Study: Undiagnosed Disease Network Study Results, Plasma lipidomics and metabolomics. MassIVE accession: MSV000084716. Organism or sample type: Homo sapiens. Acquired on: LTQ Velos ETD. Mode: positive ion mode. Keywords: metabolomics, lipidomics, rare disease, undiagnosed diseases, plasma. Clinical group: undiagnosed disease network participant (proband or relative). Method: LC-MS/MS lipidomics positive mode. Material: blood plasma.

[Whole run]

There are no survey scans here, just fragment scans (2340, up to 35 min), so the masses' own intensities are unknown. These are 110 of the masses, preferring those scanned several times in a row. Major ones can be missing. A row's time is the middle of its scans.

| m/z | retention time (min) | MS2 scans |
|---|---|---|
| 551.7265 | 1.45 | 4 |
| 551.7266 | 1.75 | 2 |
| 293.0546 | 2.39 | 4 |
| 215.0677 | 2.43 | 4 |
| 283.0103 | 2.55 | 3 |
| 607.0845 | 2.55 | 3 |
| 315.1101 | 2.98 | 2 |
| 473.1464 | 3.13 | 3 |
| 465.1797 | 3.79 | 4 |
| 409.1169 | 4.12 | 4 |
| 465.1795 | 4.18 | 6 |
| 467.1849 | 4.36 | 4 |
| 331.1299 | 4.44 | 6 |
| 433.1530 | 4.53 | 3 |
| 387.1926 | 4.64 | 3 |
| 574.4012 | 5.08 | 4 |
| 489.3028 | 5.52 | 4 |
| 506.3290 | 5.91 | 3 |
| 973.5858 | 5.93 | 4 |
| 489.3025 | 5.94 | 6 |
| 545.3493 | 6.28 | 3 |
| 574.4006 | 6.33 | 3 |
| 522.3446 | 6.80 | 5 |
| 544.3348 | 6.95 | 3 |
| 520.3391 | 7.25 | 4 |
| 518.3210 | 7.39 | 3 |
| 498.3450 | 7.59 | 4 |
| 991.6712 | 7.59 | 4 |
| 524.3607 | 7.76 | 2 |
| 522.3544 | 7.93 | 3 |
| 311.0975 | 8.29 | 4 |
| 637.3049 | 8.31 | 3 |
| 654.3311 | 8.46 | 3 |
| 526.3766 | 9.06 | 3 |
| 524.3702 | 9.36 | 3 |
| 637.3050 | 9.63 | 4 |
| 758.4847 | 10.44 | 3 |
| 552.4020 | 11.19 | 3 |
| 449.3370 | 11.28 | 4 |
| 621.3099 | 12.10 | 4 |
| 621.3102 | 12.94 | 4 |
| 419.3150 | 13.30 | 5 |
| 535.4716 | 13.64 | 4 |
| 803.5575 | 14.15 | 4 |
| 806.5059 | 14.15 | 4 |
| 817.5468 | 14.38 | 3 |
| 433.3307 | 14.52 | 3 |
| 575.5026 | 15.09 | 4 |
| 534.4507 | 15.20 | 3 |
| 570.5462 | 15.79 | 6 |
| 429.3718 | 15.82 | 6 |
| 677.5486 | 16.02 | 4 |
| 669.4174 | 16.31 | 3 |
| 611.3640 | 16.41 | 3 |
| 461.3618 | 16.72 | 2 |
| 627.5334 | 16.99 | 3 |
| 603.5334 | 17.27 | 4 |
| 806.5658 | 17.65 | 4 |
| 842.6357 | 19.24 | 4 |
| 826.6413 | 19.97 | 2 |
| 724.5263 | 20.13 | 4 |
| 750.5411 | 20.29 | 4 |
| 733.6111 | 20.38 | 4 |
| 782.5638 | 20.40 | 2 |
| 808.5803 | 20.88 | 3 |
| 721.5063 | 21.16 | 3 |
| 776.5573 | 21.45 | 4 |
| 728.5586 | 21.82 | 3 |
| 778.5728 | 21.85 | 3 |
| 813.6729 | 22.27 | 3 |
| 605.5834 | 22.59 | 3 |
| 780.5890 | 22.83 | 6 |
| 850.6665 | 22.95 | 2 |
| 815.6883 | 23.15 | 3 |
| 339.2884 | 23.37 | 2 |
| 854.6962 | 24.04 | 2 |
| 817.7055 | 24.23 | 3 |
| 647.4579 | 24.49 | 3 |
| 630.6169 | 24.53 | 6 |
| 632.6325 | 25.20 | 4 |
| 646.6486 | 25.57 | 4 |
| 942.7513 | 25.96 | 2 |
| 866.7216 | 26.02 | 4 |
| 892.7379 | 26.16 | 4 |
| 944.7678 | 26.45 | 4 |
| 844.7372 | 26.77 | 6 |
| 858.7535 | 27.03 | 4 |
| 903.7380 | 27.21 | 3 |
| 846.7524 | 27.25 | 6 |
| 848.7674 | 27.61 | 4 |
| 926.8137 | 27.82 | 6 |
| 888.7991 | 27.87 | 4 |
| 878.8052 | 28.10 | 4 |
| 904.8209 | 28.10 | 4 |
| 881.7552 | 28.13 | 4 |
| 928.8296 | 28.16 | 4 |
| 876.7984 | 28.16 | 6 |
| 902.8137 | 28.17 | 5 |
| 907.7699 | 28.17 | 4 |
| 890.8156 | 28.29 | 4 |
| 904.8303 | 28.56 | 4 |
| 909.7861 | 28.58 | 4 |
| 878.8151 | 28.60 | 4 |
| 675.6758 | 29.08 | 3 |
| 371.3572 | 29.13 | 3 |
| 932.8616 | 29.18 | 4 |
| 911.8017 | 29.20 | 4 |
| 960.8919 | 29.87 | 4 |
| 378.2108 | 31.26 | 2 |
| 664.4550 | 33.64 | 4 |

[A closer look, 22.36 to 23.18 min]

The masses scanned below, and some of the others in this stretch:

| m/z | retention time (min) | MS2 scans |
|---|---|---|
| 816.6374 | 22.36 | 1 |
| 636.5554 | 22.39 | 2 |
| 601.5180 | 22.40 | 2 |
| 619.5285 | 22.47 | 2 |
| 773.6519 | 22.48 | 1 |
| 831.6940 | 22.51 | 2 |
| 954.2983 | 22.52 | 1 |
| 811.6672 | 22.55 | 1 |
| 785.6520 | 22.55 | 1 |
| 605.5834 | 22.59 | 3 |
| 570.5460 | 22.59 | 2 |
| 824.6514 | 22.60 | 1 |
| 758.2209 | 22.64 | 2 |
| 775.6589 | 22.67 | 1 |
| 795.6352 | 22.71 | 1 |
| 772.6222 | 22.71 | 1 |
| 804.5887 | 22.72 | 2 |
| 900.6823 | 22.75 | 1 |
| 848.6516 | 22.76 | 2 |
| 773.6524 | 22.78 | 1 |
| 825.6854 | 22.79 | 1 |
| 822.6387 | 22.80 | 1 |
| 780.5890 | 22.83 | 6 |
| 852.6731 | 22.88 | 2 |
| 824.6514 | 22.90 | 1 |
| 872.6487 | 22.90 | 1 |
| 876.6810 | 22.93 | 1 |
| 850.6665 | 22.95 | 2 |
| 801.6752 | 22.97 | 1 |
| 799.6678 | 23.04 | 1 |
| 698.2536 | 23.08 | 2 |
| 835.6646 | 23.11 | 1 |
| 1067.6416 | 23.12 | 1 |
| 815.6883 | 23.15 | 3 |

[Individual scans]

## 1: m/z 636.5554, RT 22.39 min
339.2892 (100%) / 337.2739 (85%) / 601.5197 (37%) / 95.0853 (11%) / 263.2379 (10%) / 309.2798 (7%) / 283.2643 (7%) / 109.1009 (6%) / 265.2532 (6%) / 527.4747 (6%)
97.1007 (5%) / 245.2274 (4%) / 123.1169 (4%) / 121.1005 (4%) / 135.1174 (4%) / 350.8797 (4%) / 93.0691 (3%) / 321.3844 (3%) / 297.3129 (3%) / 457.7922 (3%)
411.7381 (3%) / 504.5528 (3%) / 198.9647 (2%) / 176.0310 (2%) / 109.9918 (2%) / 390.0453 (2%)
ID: diacylglycerol; DG 18:1_18:2; C39H70O5; [M+NH4]+. Double-bond positions are not determined.
Annotated peaks:
  m/z 95.0853 C7H11+
  m/z 97.1007 C7H13+
  m/z 109.1009 C8H13+
  m/z 123.1169 C9H15+
  m/z 263.2379 C18H31O+
  m/z 265.2532 C18H33O+
  m/z 309.2798 C20H37O2+
  m/z 337.2739 C21H37O3+
  m/z 339.2892 C21H39O3+
  m/z 601.5197 C39H69O4+ loss of H2O + NH3

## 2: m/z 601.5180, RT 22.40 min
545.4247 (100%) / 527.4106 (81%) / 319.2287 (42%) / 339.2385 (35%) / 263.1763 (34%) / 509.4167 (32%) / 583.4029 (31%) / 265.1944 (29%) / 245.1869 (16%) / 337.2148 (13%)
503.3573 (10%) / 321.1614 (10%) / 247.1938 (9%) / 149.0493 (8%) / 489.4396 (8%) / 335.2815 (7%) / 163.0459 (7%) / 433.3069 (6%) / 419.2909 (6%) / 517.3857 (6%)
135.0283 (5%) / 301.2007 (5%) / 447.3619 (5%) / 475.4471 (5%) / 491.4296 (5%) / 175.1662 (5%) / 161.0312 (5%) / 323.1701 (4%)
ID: Elutes with scan 1, and together they fit one molecule, C39H70O5, as [M+NH4]+ there and [M+H-H2O]+ here. The ion is then C39H69O4+.

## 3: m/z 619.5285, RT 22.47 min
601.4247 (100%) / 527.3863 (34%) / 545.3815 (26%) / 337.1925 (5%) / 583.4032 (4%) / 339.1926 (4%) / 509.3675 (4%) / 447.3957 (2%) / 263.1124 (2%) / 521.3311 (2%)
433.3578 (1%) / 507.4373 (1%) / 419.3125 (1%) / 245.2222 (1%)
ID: Elutes with scan 1, and the two masses fit one molecule, C39H70O5, as [M+NH4]+ there and [M+H]+ here. So this ion is probably C39H71O5+.

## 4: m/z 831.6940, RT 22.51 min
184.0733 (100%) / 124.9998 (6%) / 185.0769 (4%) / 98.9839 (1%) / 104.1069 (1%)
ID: Likely formula C47H95N2O7P ([M+H]+, ion C47H96N2O7P+). (p = 0.83).
Annotated peaks:
  m/z 124.9998 C2H6O4P+
  m/z 184.0733 C5H15NO4P+

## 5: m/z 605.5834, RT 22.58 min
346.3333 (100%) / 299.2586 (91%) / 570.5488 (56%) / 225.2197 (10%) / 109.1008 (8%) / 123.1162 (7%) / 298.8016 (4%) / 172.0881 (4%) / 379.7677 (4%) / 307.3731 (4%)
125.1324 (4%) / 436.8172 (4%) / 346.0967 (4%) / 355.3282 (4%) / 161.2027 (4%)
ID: Losses from the precursor: H2O + NH3 to 570.5488. Low-mass fragments fit 123.1162 C9H15+, 109.1008 C8H13+. No formula scored well. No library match.

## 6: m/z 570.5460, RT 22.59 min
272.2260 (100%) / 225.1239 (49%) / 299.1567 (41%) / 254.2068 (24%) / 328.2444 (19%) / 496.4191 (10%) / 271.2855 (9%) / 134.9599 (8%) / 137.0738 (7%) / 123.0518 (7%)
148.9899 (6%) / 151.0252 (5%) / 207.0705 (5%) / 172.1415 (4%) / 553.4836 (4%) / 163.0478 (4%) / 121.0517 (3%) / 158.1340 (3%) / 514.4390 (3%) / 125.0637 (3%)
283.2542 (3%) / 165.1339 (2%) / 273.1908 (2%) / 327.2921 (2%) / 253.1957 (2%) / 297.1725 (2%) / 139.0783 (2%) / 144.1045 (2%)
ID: Best ion formula, uncertain: C35H72NO4+. A better scan would help confirm this. Much of the strong signal is not assigned to this ion.

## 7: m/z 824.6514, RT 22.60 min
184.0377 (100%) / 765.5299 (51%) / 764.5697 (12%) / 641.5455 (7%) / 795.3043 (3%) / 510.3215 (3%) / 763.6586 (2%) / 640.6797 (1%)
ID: Likely formula C48H90NO7P ([M+H]+, ion C48H91NO7P+). (p = 0.86). Likely class: Glycerophospholipids. A better scan would help confirm this.
Annotated peaks:
  m/z 184.0377 C4H11NO5P+
  m/z 764.5697 C45H81O7P+•

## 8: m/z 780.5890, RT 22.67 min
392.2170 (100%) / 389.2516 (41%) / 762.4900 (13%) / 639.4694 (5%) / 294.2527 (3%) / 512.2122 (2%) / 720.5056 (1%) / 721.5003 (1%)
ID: Best ion formula, uncertain: C45H83NO7P+. A better scan would help confirm this.

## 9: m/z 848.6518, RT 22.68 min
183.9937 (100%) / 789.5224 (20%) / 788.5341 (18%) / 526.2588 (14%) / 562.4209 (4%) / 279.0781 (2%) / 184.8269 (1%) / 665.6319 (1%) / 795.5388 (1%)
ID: Probably PC O-42:6, C50H90NO7P, as [M+H]+. A better scan would help confirm this. (p = 0.75)

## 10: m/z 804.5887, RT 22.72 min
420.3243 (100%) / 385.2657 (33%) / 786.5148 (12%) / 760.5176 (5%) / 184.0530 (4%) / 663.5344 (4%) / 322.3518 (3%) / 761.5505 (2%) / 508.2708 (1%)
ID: A weak lead: PE 42:5, C47H84NO8P, [M+H-H2O]+. (p = 0.62)

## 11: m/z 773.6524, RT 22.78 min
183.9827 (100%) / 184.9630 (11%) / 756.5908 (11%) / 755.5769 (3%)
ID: Best ion formula, uncertain: C44H90N2O6P+. A better scan would help confirm this. Much of the strong signal is not assigned to this ion.

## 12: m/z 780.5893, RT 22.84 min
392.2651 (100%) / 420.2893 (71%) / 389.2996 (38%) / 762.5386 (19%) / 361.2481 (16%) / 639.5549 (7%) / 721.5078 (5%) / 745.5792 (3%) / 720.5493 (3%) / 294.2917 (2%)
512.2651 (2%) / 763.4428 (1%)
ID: Best ion formula, uncertain: C45H83NO7P+. A better scan would help confirm this.

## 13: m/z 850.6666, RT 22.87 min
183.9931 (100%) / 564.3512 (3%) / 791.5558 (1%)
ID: Best ion formula, uncertain: C50H93NO7P+. A better scan would help confirm this.

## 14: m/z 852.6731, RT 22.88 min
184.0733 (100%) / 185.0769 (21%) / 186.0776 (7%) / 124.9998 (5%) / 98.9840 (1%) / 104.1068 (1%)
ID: Probably PC O-42:5, C50H92NO7P, as [M+H]+. The selected precursor is its M+2 isotope peak. (p = 0.76)

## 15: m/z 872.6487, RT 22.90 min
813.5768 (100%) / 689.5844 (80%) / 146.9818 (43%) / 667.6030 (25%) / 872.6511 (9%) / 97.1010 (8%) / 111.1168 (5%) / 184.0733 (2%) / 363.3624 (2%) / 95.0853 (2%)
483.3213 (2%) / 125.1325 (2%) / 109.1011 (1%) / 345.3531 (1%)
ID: Likely formula C50H92NO7P ([M+Na]+, ion C50H92NNaO7P+). (p = 0.97). Likely class: Glycerophospholipids.
Annotated peaks:
  m/z 97.1010 C7H13+
  m/z 111.1168 C8H15+
  m/z 146.9818 C2H5NaO4P+
  m/z 667.6030 C45H79O3+
  m/z 813.5768 C47H83NaO7P+ loss of C3H9N
  m/z 872.6511 C50H92NNaO7P+ precursor

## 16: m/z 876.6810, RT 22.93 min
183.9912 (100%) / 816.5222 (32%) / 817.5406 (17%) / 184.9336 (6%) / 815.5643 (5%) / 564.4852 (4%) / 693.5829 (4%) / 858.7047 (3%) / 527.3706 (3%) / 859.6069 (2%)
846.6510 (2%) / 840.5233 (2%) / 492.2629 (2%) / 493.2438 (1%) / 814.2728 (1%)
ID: Best ion formula, uncertain: C52H95NO7P+. A better scan would help confirm this. (p = 0.78).
Annotated peaks:
  m/z 183.9912 C7H5O4P+•

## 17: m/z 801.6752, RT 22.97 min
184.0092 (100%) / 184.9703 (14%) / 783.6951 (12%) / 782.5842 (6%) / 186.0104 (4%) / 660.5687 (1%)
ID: Best ion formula, uncertain: C46H92N2O6P+. The selected precursor is its M+2 isotope peak.

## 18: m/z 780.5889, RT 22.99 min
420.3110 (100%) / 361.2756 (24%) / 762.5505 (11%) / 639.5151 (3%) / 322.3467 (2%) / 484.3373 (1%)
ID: Best ion formula, uncertain: C45H83NO7P+. (p = 0.84). Likely class: Glycerophospholipids. A better scan would help confirm this.
Annotated peaks:
  m/z 361.2756 C26H35N+•
  m/z 420.3110 C25H42NO4+

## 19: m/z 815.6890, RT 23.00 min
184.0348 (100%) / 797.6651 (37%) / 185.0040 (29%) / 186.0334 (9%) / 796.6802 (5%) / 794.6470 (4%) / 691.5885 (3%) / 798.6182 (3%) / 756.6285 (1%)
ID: Best ion formula, uncertain: C47H94N2O6P+. The selected precursor is its M+2 isotope peak.

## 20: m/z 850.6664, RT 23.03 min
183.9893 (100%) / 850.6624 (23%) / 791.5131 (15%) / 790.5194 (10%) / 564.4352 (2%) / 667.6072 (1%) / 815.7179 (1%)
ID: Comes out with scan 15, and together they fit one molecule, C50H92NO7P, as [M+Na]+ there and [M+H]+ here. The ion is then C50H93NO7P+.

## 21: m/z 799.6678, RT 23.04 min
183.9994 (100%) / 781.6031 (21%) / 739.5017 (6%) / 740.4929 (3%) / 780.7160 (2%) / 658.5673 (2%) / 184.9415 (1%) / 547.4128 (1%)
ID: Ion formula C46H92N2O6P+; adduct and structure open. A better scan would help confirm this.

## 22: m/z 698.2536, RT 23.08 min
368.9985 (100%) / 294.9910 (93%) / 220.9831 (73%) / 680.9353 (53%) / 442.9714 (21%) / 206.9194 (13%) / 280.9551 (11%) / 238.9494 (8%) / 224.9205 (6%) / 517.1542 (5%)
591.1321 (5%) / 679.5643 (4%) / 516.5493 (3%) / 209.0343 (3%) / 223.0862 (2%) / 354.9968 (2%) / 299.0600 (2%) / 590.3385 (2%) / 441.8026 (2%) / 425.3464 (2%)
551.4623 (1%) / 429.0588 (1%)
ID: Likely siloxane background ion. A better scan would help confirm this. (p = 0.93)

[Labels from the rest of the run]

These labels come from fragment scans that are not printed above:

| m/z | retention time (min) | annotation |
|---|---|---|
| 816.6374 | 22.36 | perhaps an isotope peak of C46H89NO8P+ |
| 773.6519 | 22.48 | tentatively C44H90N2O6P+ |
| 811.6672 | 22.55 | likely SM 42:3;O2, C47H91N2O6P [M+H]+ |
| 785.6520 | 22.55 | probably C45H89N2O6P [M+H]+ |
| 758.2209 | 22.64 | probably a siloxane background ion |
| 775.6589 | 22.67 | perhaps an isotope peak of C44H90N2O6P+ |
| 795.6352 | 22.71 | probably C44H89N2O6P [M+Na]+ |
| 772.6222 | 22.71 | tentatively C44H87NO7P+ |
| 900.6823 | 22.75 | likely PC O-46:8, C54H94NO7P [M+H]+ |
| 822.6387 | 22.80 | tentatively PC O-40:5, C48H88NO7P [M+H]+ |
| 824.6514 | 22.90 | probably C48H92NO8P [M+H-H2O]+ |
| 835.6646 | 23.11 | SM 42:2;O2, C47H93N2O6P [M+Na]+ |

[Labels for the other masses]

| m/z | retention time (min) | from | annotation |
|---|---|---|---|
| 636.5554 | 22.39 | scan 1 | DG 18:1_18:2, C39H70O5 [M+NH4]+ |
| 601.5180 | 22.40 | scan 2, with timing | probably [M+H-H2O]+ of the molecule that gives 636.5554 (DG 18:1_18:2) |
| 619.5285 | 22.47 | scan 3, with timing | probably [M+H]+ of the molecule that gives 636.5554 (DG 18:1_18:2) |
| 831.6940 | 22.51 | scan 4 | probably C47H95N2O7P [M+H]+ |
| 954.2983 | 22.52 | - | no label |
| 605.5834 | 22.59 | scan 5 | no label |
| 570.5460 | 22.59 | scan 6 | tentatively C35H72NO4+ (the spectrum may be mixed) |
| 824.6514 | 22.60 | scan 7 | probably C48H90NO7P [M+H]+ |
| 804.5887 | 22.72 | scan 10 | tentatively PE 42:5, C47H84NO8P [M+H-H2O]+ |
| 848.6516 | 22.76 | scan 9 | likely PC O-42:6, C50H90NO7P [M+H]+ |
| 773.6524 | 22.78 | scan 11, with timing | probably [M+H]+ of the molecule that gives 795.6352 (C44H89N2O6P) |
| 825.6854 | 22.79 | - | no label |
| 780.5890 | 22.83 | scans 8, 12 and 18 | tentatively C45H83NO7P+ |
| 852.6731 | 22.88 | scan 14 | perhaps an isotope peak of C50H93NO7P+ |
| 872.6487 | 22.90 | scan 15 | probably C50H92NO7P [M+Na]+ |
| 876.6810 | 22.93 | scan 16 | tentatively C52H95NO7P+ |
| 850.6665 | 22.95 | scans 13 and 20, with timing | probably [M+H]+ of the molecule that gives 872.6487 (C50H92NO7P) |
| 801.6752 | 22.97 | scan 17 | perhaps an isotope peak of C46H92N2O6P+ |
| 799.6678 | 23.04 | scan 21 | probably C46H92N2O6P+ |
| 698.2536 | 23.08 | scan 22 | probably a siloxane background ion |
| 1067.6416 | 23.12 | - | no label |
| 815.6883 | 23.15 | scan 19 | perhaps an isotope peak of C47H94N2O6P+ |

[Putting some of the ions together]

- At 22.39 min, 3 masses probably come from one molecule, DG 18:1_18:2 (C39H70O5): 636.5554 [M+NH4]+, 619.5285 [M+H]+ and 601.5180 [M+H-H2O]+.
- At 22.71 min, 2 masses probably come from one molecule, C44H89N2O6P: 795.6352 [M+Na]+ and 773.6524 [M+H]+.
- At 22.90 min, 2 masses probably come from one molecule, C50H92NO7P: 872.6487 [M+Na]+ and 850.6665 [M+H]+.